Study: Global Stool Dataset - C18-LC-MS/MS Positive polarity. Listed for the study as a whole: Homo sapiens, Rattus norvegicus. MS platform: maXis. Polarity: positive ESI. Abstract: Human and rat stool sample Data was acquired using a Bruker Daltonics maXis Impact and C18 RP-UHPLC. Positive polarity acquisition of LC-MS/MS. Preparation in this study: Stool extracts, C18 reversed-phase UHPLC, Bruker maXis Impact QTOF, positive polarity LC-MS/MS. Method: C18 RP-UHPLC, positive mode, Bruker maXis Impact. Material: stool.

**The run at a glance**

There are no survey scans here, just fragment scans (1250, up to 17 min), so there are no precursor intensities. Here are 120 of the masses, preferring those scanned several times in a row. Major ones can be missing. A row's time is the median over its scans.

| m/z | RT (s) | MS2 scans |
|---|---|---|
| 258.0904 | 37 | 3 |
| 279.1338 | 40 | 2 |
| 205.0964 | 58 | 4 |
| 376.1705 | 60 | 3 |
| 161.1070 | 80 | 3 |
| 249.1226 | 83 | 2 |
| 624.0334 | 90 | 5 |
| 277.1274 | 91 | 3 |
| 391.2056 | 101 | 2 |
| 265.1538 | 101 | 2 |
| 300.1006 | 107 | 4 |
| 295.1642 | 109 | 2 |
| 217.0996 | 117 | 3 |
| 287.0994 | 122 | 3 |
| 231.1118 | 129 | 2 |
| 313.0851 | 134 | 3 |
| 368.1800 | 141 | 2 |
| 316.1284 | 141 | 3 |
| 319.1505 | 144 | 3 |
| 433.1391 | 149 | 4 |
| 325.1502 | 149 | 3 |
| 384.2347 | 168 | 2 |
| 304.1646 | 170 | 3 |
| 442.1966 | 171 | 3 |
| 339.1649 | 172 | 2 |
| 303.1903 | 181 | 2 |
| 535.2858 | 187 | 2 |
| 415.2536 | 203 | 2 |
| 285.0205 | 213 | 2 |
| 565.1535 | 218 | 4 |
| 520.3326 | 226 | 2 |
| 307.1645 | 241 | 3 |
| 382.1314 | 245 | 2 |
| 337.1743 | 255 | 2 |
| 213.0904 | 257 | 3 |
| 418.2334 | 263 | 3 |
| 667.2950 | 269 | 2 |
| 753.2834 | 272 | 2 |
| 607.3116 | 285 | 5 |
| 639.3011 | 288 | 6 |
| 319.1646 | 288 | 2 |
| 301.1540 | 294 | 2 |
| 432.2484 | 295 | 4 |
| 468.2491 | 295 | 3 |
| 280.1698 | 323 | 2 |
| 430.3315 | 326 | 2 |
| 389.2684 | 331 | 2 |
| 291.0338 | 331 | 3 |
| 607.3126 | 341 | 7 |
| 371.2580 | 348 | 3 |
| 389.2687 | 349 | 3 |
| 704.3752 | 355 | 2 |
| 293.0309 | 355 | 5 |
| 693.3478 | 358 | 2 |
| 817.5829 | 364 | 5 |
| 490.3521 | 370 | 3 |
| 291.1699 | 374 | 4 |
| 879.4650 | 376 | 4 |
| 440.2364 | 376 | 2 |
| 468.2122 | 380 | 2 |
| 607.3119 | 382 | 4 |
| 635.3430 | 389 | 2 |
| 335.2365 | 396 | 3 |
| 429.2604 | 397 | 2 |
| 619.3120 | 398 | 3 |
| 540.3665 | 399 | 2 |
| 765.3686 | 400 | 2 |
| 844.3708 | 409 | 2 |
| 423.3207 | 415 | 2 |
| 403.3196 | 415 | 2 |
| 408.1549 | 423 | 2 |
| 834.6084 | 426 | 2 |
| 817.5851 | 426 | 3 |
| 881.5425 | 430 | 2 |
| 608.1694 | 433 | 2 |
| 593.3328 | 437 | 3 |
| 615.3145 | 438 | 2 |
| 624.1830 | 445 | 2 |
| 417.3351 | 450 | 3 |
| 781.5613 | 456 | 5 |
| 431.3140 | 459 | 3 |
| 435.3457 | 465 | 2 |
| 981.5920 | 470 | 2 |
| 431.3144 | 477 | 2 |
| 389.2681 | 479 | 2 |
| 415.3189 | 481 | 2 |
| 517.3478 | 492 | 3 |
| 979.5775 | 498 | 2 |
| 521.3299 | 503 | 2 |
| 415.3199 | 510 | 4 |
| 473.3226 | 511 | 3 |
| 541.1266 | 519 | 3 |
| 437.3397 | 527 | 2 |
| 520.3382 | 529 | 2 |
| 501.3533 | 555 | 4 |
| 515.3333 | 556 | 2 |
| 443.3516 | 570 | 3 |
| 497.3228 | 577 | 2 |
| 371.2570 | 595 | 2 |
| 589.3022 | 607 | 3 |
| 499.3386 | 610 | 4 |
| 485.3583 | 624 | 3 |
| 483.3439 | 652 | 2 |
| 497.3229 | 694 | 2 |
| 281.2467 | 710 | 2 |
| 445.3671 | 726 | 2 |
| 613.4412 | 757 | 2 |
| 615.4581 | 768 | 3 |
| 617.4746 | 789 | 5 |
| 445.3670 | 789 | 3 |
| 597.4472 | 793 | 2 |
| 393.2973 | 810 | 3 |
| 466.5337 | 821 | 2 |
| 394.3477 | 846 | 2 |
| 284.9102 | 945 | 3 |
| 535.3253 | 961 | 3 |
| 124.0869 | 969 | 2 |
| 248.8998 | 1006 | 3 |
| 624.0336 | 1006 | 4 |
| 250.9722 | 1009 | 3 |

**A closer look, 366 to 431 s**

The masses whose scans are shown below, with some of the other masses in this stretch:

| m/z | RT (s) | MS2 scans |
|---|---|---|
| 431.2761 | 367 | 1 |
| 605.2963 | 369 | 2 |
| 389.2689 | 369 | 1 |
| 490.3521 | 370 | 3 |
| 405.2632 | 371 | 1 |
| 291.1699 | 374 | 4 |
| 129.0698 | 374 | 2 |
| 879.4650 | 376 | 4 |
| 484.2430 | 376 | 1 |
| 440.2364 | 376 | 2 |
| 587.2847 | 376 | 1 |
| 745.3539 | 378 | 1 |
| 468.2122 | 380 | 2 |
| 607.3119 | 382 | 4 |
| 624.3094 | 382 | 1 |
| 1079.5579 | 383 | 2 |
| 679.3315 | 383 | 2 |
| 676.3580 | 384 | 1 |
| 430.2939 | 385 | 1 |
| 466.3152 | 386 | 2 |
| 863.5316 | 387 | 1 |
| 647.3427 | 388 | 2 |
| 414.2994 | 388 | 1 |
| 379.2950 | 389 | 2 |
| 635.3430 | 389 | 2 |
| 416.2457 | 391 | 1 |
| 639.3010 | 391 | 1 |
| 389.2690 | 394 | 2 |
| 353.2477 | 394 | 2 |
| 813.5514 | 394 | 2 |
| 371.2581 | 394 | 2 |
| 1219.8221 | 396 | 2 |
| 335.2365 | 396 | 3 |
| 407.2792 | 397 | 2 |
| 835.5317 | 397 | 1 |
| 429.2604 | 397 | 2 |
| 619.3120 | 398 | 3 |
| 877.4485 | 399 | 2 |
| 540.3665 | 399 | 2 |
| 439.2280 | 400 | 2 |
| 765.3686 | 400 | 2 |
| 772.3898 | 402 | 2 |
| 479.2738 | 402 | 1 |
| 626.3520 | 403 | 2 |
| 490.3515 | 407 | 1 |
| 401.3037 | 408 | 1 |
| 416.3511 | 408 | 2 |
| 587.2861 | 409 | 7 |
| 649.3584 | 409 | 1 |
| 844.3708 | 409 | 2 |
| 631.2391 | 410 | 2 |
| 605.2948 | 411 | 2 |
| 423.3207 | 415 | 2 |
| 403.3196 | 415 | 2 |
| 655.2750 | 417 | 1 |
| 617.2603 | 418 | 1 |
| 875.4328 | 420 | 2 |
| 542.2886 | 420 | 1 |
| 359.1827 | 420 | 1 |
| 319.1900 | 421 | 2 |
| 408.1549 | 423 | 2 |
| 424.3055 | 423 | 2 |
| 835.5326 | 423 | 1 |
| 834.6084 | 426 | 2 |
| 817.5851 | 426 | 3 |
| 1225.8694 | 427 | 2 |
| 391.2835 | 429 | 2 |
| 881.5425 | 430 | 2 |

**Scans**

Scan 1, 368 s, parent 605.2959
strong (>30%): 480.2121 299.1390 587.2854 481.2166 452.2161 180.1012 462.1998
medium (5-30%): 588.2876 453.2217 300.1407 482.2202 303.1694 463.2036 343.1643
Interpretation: C33H41N4O7+; most likely C33H40N4O7 as [M+H]+. No structure assigned.
Assigned peaks:
  587.2854 C33H39N4O6+ loss of H2O
  462.1998 C26H28N3O5+
  452.2161 C25H30N3O5+
  343.1643 C19H23N2O4+
  303.1694 C17H23N2O3+
  299.1390 C17H19N2O3+
  180.1012 C10H14NO2+

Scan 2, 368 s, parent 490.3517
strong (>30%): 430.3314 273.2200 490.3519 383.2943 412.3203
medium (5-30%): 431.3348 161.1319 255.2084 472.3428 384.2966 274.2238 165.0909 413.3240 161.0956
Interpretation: C29H48NO5+; most likely C29H47NO5 as [M+H]+. No structure assigned.
Assigned peaks:
  490.3519 C29H48NO5+ (precursor)
  472.3428 C29H46NO4+ loss of H2O
  430.3314 C27H44NO3+ loss of C2H4O2
  412.3203 C27H42NO2+ loss of C2H6O3
  383.2943 C26H39O2+
  273.2200 C19H29O+
  255.2084 C19H27+
  165.0909 C10H13O2+
  161.1319 C12H17+
  161.0956 C11H13O+
Candidates for C29H47NO5 [M+H]+, with the chance of each:
  CC(=O)OC1CC(CO)CNC12OC1CC3C4CCC5CC(O)CCC5(C)C4CCC3(C)C1C2C (in silico), p=0.15
  CC(=O)OC1CCC2(C)C(CCC3C2CCC2(C)C3CC3OC4(NCC(CO)CC4O)C(C)C32)C1 (in silico), p=0.03
  something else, p=0.82

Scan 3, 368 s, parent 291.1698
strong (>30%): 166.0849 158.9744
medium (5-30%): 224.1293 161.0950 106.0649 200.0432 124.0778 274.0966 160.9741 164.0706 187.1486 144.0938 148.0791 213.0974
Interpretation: C16H23N2O3+; most likely C16H22N2O3 as [M+H]+. No structure assigned. Some main peaks are unassigned, so the spectrum may be mixed.

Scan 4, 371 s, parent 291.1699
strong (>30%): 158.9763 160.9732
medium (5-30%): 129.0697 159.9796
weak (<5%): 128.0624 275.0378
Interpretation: Ion formula probably C16H23N2O3+. A better scan would help confirm this. Some main peaks are unassigned, so the spectrum may be mixed.

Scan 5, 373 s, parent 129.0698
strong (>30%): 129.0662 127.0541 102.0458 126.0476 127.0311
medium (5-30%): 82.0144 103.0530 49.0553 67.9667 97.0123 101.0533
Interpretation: The ion is C10H9+.

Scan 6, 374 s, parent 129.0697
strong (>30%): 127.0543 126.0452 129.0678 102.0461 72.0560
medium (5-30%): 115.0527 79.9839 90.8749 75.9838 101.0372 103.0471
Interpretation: The ion is C10H9+.

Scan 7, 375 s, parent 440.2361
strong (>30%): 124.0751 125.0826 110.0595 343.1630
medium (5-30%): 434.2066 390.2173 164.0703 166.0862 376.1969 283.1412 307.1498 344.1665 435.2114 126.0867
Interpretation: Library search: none. Formula: undetermined.

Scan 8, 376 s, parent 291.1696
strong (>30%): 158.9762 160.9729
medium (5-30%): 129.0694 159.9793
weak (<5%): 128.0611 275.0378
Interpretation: Ion formula probably C16H23N2O3+. A better scan would help confirm this. Some main peaks are unassigned, so the spectrum may be mixed.

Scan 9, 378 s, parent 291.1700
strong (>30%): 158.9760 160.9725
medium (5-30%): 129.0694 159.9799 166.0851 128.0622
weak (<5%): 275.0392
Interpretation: Ion formula probably C16H23N2O3+. A better scan would help confirm this. Some main peaks are unassigned, so the spectrum may be mixed.

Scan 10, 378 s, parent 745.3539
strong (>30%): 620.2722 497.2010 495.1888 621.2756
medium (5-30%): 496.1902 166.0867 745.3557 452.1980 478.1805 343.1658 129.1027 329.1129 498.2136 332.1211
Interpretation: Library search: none. Formula: undetermined. By mass alone: 166.0867 C9H12NO2+, 129.1027 C6H13N2O+.

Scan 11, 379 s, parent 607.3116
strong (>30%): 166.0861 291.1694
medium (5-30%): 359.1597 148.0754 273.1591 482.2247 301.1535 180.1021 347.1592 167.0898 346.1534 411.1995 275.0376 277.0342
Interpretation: C33H43N4O7+; most likely C33H42N4O7 as [M+H]+. No structure assigned.
Assigned peaks:
  482.2247 C26H32N3O6+
  411.1995 C22H27N4O4+
  359.1597 C19H23N2O5+
  347.1592 C18H23N2O5+
  346.1534 C21H20N3O2+
  301.1535 C17H21N2O3+
  291.1694 C16H23N2O3+
  273.1591 C16H21N2O2+
  180.1021 C10H14NO2+
  166.0861 C9H12NO2+
  148.0754 C9H10NO+

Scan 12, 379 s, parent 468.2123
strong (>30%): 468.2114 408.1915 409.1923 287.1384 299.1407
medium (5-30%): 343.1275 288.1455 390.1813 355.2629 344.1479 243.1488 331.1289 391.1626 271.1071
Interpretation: Ion formula probably C25H30N3O6+.
Assigned peaks:
  468.2114 C25H30N3O6+ (precursor)
  408.1915 C23H26N3O4+ loss of C2H4O2
  391.1626 C23H23N2O4+ loss of C2H7NO2
  390.1813 C23H24N3O3+ loss of C2H6O3
  344.1479 C19H22NO5+
  343.1275 C18H19N2O5+
  331.1289 C17H19N2O5+
  288.1455 C16H20N2O3+•
  287.1384 C16H19N2O3+
  271.1071 C15H15N2O3+
  243.1488 C15H19N2O+

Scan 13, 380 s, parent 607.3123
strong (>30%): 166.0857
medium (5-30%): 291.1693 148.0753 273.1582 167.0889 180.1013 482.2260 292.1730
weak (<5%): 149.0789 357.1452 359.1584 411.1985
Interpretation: C33H43N4O7+; most likely C33H42N4O7 as [M+H]+. No structure assigned. Likely class: Tetrapyrroles and derivatives.
Assigned peaks:
  482.2260 C26H32N3O6+
  359.1584 C19H23N2O5+
  291.1693 C16H23N2O3+
  273.1582 C16H21N2O2+
  180.1013 C10H14NO2+
  166.0857 C9H12NO2+
  148.0753 C9H10NO+

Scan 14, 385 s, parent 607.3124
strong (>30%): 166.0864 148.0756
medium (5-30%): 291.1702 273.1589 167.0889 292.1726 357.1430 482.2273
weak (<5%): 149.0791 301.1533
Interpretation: C33H43N4O7+; most likely C33H42N4O7 as [M+H]+. No structure assigned. Likely class: Tetrapyrroles and derivatives.
Assigned peaks:
  482.2273 C26H32N3O6+
  357.1430 C19H21N2O5+
  291.1702 C16H23N2O3+
  273.1589 C16H21N2O2+
  166.0864 C9H12NO2+
  148.0756 C9H10NO+

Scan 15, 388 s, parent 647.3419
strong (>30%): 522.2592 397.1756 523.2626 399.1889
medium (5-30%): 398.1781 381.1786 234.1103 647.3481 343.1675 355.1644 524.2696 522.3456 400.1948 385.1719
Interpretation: Ion formula probably C36H47N4O7+.
Assigned peaks:
  647.3481 C36H47N4O7+ (precursor)
  522.3456 C35H44N3O+
  397.1756 C22H25N2O5+
  381.1786 C22H25N2O4+
  355.1644 C20H23N2O4+
  343.1675 C24H23O2+

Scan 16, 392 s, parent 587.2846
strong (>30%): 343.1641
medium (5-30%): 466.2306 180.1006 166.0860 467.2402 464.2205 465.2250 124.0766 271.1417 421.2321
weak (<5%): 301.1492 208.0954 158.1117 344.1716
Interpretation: C33H39N4O6+; most likely C33H38N4O6 as [M+H]+. No structure assigned.
Assigned peaks:
  466.2306 C26H32N3O5+
  464.2205 C31H30NO3+
  421.2321 C22H33N2O6+
  343.1641 C19H23N2O4+
  301.1492 C12H21N4O5+
  271.1417 C16H19N2O2+
  208.0954 C11H14NO3+
  180.1006 C10H14NO2+
  166.0860 C9H12NO2+
Candidates for C33H38N4O6 [M+H]+, with the chance of each:
  C=CC1=C(C)C(Cc2[nH]c(C=c3[nH]c(=CC4=NC(=O)C(C)C4=CC)c(C)c3CCC(=O)O)c(CCC(=O)O)c2C)NC1=O, p=0.15
  Phycourobilin, C=CC1=C(C)C(CC2=NC(=Cc3[nH]c(CC4NC(=O)C(C)=C4C=C)c(C)c3CCC(=O)O)C(CCC(=O)O)=C2C)NC1=O, p=0.12
  something else, p=0.73

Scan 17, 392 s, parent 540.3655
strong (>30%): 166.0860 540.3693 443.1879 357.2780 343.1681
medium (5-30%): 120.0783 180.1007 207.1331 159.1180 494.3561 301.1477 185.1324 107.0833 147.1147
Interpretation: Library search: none. Formula: undetermined.

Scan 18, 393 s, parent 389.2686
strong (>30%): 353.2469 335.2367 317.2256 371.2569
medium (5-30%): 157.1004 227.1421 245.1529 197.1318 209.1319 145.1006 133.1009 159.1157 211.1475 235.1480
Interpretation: The ion is C24H37O4+. Likely class: Steroids and steroid derivatives.
Assigned peaks:
  371.2569 C24H35O3+ loss of H2O
  353.2469 C24H33O2+ loss of 2 H2O
  335.2367 C24H31O+ loss of 3 H2O
  317.2256 C24H29+
  245.1529 C16H21O2+
  227.1421 C16H19O+
  211.1475 C16H19+
  209.1319 C16H17+
  197.1318 C15H17+
  159.1157 C12H15+
  157.1004 C12H13+
  145.1006 C11H13+
  133.1009 C10H13+

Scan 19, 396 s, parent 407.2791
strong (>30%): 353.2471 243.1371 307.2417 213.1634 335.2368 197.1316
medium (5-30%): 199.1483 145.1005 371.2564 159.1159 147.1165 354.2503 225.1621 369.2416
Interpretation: Tentative: 3-alpha-7-beta-12-keto (C24H38O5, [M+H]+), C1CC2(C)C(CC1O)CC(O)C1C2CC(=O)C2(C)C(C(C)CCC(=O)O)CCC12, or a close isomer.
Assigned peaks:
  371.2564 C24H35O3+ loss of 2 H2O
  353.2471 C24H33O2+ loss of 3 H2O
  335.2368 C24H31O+
  307.2417 C23H31+
  213.1634 C16H21+
  199.1483 C15H19+
  197.1316 C15H17+
  159.1159 C12H15+
  147.1165 C11H15+
  145.1005 C11H13+

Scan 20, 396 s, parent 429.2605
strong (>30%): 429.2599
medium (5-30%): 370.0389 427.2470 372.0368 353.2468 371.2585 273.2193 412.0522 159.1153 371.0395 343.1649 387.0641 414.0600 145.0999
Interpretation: Appears at about the same time as scan 19, and together they fit one molecule, C24H38O5, as [M+H]+ there and [M+Na]+ here. So this ion is probably C24H38NaO5+.

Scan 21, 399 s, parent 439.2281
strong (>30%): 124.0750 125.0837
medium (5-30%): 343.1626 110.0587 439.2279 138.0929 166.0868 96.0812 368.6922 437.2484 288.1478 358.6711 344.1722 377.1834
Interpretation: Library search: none. Formula: undetermined. By mass alone: 166.0868 C9H12NO2+, 96.0812 C6H10N+.

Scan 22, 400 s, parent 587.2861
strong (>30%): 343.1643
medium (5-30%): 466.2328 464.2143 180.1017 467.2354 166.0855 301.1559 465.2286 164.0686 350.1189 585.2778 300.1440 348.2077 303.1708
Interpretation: C33H39N4O6+; most likely C33H38N4O6 as [M+H]+. No structure assigned. Likely class: Tetrapyrroles and derivatives.
Assigned peaks:
  466.2328 C26H32N3O5+
  464.2143 C26H30N3O5+
  350.1189 C24H16NO2+
  343.1643 C19H23N2O4+
  303.1708 C17H23N2O3+
  300.1440 C14H22NO6+
  180.1017 C10H14NO2+
  166.0855 C9H12NO2+
Candidates for C33H38N4O6 [M+H]+, with the chance of each:
  C=CC1=C(C)C(Cc2[nH]c(C=C3N=C(CC4NC(=O)C(C)=C4C=C)C(C)=C3CCC(=O)O)c(CCC(=O)O)c2C)NC1=O (in silico), p=0.18
  something else, p=0.82

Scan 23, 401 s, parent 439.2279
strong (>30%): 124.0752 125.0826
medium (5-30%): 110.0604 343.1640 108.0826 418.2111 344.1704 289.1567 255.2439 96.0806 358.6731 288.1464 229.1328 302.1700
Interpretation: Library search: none. Formula: undetermined. By mass alone: 110.0604 C6H8NO+, 96.0806 C6H10N+.

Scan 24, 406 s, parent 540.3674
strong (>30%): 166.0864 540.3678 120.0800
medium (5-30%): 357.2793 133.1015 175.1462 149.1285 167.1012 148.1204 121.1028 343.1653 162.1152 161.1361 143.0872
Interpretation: Tentatively Phenylalanine conjugated chenodeoxycholic acid, CC(CCC(=O)NC(Cc1ccccc1)C(=O)O)C1CCC2C3C(O)CC4CC(O)CCC4(C)C3CCC12C or a related isomer (C33H49NO5, [M+H]+). Likely class: Steroids and steroid derivatives.
Assigned peaks:
  540.3678 C33H50NO5+ (precursor)
  357.2793 C24H37O2+
  166.0864 C9H12NO2+
  133.1015 C10H13+
  120.0800 C8H10N+
Candidates for C33H49NO5 [M+H]+, with the chance of each:
  Phenylalanine conjugated chenodeoxycholic acid, CC(CCC(=O)NC(Cc1ccccc1)C(=O)O)C1CCC2C3C(O)CC4CC(O)CCC4(C)C3CCC12C, p=0.19
  Phe-DCA, CC(CCC(=O)NC(Cc1ccccc1)C(=O)O)C1CCC2C3CCC4CC(O)CCC4(C)C3CC(O)C12C, p=0.04
  CC(CCC(=O)O)C1CCC2C3C(O)CC4CC(NC(Cc5ccccc5)C(=O)O)CCC4(C)C3CCC12C, p=0.03
  something else, p=0.74

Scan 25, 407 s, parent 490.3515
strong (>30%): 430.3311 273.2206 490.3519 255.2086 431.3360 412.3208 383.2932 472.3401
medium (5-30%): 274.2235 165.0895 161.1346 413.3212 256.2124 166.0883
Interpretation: C29H48NO5+; most likely C29H47NO5 as [M+H]+. No structure assigned. Likely class: Steroids and steroid derivatives.
Assigned peaks:
  490.3519 C29H48NO5+ (precursor)
  472.3401 C29H46NO4+ loss of H2O
  430.3311 C27H44NO3+ loss of C2H4O2
  412.3208 C27H42NO2+ loss of C2H6O3
  383.2932 C26H39O2+
  273.2206 C19H29O+
  255.2086 C19H27+
  165.0895 C10H13O2+
Candidates for C29H47NO5 [M+H]+, with the chance of each:
  CC(=O)OC1CC(CO)CNC12OC1CC3C4CCC5CC(O)CCC5(C)C4CCC3(C)C1C2C (in silico), p=0.15
  CC(=O)OC1CCC2(C)C(CCC3C2CCC2(C)C3CC3OC4(NCC(CO)CC4O)C(C)C32)C1 (in silico), p=0.03
  something else, p=0.82

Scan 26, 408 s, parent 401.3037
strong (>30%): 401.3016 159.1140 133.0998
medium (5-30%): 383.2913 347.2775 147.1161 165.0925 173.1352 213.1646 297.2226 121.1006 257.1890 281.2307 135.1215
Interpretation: Ion formula probably C26H41O3+. Some main peaks are unassigned, so the spectrum may be mixed.

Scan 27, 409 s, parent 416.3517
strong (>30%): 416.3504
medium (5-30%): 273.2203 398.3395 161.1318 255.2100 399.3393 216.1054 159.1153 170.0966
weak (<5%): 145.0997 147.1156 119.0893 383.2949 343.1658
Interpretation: Tentatively Tomatidine, CC1CCC2(NC1)OC1CC3C4CCC5CC(O)CCC5(C)C4CCC3(C)C1C2C (C27H45NO2, [M+H]+). Likely class: Steroids and steroid derivatives.
Assigned peaks:
  416.3504 C27H46NO2+ (precursor)
  398.3395 C27H44NO+ loss of H2O
  273.2203 C19H29O+
  255.2100 C19H27+
  170.0966 C12H12N+
  161.1318 C12H17+
  159.1153 C12H15+
  147.1156 C11H15+
  145.0997 C11H13+
Candidates for C27H45NO2 [M+H]+, with the chance of each:
  Tomatidine, CC1CCC2(NC1)OC1CC3C4CCC5CC(O)CCC5(C)C4CCC3(C)C1C2C, p=0.56
  C=C(CN)CCC1OC2CC3C4CCC5CC(O)CCC5(C)C4CCC3(C)C2C1C, p=0.06
  CC1=C(CCC(C)CN)OC2CC3C4CCC5CC(O)CCC5(C)C4CCC3(C)C12, p=0.04
  something else, p=0.34

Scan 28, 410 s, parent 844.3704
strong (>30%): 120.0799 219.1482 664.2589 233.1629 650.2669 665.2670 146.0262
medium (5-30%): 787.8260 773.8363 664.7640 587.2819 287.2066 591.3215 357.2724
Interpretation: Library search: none. Formula: undetermined. By mass alone: 120.0799 C8H10N+.

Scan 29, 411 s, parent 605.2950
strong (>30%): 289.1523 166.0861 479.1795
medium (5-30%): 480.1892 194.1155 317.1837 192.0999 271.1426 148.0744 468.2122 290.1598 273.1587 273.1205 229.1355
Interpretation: Ion formula probably C33H41N4O7+. Likely class: Tetrapyrroles and derivatives. A better scan would help confirm this.
Assigned peaks:
  479.1795 C26H27N2O7+
  317.1837 C18H25N2O3+
  290.1598 C13H24NO6+
  289.1523 C16H21N2O3+
  273.1587 C16H21N2O2+
  273.1205 C12H19NO6+•
  271.1426 C16H19N2O2+
  166.0861 C9H12NO2+
  148.0744 C9H10NO+

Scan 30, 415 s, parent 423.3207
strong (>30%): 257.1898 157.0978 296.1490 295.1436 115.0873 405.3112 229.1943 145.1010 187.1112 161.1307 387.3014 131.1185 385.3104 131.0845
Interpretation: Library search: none. Formula: undetermined. Precursor loses H2O to 405.3112. By mass alone: 145.1010 C11H13+, 131.1185 C6H15N2O+, 131.0845 C10H11+, 115.0873 C5H11N2O+.

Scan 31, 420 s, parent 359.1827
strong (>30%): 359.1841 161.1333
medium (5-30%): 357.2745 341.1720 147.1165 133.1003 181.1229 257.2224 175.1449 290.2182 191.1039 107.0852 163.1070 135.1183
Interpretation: Ion formula probably C19H28NaO5+.

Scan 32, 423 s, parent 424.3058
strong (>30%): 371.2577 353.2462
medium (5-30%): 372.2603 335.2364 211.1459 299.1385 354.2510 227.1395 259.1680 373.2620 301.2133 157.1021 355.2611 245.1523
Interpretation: Ion formula probably C24H42NO5+. A better scan would help confirm this.
Assigned peaks:
  371.2577 C24H35O3+ loss of 2 H2O + NH3
  353.2462 C24H33O2+
  335.2364 C24H31O+

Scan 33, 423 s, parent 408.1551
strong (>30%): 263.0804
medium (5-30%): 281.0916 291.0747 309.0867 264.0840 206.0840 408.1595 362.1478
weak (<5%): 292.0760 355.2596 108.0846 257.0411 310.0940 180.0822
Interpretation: C22H22N3O5+; most likely C22H21N3O5 as [M+H]+. No structure assigned.
Assigned peaks:
  362.1478 C21H20N3O3+ loss of CH2O2
  309.0867 C17H13N2O4+ loss of C5H9NO
  291.0747 C17H11N2O3+
  281.0916 C16H13N2O3+
  263.0804 C16H11N2O2+
Candidates for C22H21N3O5 [M+H]+, with the chance of each:
  CC(C)C(NC(=O)c1cc2c([nH]c3ccccc32)c(-c2ccc(CO)o2)n1)C(=O)O (in silico), p=0.21
  something else, p=0.79

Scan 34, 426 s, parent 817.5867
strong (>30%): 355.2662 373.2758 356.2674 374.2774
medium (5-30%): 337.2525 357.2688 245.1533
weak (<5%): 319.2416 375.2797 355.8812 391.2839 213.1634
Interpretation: The ion is C48H81O10+.

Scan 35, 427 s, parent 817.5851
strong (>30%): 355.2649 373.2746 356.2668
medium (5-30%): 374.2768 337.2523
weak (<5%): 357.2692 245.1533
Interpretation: The ion is C48H81O10+.

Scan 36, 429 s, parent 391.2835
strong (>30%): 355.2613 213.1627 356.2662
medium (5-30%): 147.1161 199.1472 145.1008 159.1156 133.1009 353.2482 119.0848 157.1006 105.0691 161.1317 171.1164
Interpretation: C24H39O4+; most likely C24H40O5 as [M+H-H2O]+. No structure assigned. Likely class: Steroids and steroid derivatives.
Assigned peaks:
  355.2613 C24H35O2+ loss of 2 H2O
  213.1627 C16H21+
  199.1472 C15H19+
  171.1164 C13H15+
  161.1317 C12H17+
  159.1156 C12H15+
  157.1006 C12H13+
  147.1161 C11H15+
  145.1008 C11H13+
  133.1009 C10H13+
  119.0848 C9H11+
  105.0691 C8H9+
Candidates, with the chance of each:
  3alpha,12alpha-Dihydroxy-5beta-chol-8-en-24-oic Acid, CC(CCC(=O)O)C1CCC2C3=C(CC(O)C21C)C1(C)CCC(O)CC1CC3 as [M+H]+, p=0.16
  cholic acid, CC(CCC(=O)O)C1CCC2C3C(O)CC4CC(O)CCC4(C)C3CC(O)C12C as [M+H-H2O]+, p=0.10
  avicholic acid, CC(CCC(=O)O)C1C(O)CC2C3C(O)CC4CC(O)CCC4(C)C3CCC21C as [M+H-H2O]+, p=0.03
  something else, p=0.71

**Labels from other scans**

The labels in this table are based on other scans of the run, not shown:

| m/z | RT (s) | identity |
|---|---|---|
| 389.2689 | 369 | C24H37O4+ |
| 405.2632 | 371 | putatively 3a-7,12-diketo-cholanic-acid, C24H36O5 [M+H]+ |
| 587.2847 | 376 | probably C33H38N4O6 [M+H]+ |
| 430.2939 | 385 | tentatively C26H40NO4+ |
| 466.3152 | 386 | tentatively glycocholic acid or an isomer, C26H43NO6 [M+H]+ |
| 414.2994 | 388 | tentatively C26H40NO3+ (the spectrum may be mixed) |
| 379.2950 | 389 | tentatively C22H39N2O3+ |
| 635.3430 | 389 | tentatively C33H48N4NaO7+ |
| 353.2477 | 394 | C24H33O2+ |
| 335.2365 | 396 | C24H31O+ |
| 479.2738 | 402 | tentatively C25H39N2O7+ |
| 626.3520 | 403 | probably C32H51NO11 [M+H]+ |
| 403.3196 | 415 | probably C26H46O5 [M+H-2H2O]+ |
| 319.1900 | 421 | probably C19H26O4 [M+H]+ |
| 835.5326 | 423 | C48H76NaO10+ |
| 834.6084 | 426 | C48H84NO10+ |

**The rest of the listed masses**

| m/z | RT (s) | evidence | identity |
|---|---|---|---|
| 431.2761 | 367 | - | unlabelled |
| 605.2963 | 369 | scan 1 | probably C33H40N4O7 [M+H]+ |
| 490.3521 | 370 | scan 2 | probably C29H47NO5 [M+H]+ |
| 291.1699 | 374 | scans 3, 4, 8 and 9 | probably C16H22N2O3 [M+H]+ (the spectrum may be mixed) |
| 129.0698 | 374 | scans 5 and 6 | probably C10H9+ |
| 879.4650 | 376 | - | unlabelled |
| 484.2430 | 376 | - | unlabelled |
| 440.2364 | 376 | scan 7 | unlabelled |
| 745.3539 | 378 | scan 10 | unlabelled |
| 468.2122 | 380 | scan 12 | tentatively C25H30N3O6+ |
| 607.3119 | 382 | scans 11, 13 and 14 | probably C33H42N4O7 [M+H]+ |
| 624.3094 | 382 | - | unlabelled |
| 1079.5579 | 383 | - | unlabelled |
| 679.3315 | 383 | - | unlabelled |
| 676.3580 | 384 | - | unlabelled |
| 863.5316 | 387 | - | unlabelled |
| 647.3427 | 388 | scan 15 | tentatively C36H47N4O7+ |
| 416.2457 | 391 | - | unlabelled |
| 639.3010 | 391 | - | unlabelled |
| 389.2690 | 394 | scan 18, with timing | probably [M+H-H2O]+ of the molecule that gives 407.2792 (tentatively 3-alpha-7-beta-12-keto or an isomer) |
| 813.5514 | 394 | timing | probably [2M+H]+ of the molecule that gives 407.2792 (tentatively 3-alpha-7-beta-12-keto or an isomer) |
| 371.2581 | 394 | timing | probably [M+H-2H2O]+ of the molecule that gives 407.2792 (tentatively 3-alpha-7-beta-12-keto or an isomer) |
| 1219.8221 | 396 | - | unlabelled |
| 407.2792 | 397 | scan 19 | tentatively 3-alpha-7-beta-12-keto or an isomer, C24H38O5 [M+H]+ |
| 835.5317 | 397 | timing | probably [2M+Na]+ of the molecule that gives 407.2792 (tentatively 3-alpha-7-beta-12-keto or an isomer) |
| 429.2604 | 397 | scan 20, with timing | probably [M+Na]+ of the molecule that gives 407.2792 (tentatively 3-alpha-7-beta-12-keto or an isomer) |
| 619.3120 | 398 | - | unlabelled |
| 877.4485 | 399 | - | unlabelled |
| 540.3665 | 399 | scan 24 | tentatively Phenylalanine conjugated chenodeoxycholic acid or an isomer, C33H49NO5 [M+H]+ |
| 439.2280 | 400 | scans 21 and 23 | unlabelled |
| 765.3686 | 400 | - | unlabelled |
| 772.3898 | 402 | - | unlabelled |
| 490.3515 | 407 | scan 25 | probably C29H47NO5 [M+H]+ |
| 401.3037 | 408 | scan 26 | tentatively C26H41O3+ (the spectrum may be mixed) |
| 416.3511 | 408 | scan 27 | tentatively Tomatidine, C27H45NO2 [M+H]+ |
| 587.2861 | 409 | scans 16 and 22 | probably C33H38N4O6 [M+H]+ |
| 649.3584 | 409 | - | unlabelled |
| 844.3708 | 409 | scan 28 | unlabelled |
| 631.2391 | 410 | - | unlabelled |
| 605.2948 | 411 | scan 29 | tentatively C33H41N4O7+ |
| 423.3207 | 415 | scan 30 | unlabelled |
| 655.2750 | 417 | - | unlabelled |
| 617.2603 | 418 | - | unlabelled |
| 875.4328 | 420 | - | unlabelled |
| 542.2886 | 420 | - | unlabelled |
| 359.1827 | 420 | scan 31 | tentatively C19H28NaO5+ |
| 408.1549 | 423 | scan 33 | probably C22H21N3O5 [M+H]+ |
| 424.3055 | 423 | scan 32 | tentatively C24H42NO5+ |
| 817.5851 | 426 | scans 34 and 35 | probably C48H81O10+ |
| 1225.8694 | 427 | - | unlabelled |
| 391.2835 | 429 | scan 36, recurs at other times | probably C24H40O5 [M+H-H2O]+ (perhaps background, or a peak's tail) |
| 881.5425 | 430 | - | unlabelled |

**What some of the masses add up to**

- At 397 s, 6 masses probably come from one molecule, tentatively 3-alpha-7-beta-12-keto or an isomer (C24H38O5): 407.2792 [M+H]+, 429.2604 [M+Na]+, 389.2690 [M+H-H2O]+, 371.2581 [M+H-2H2O]+, 813.5514 [2M+H]+ and 835.5317 [2M+Na]+.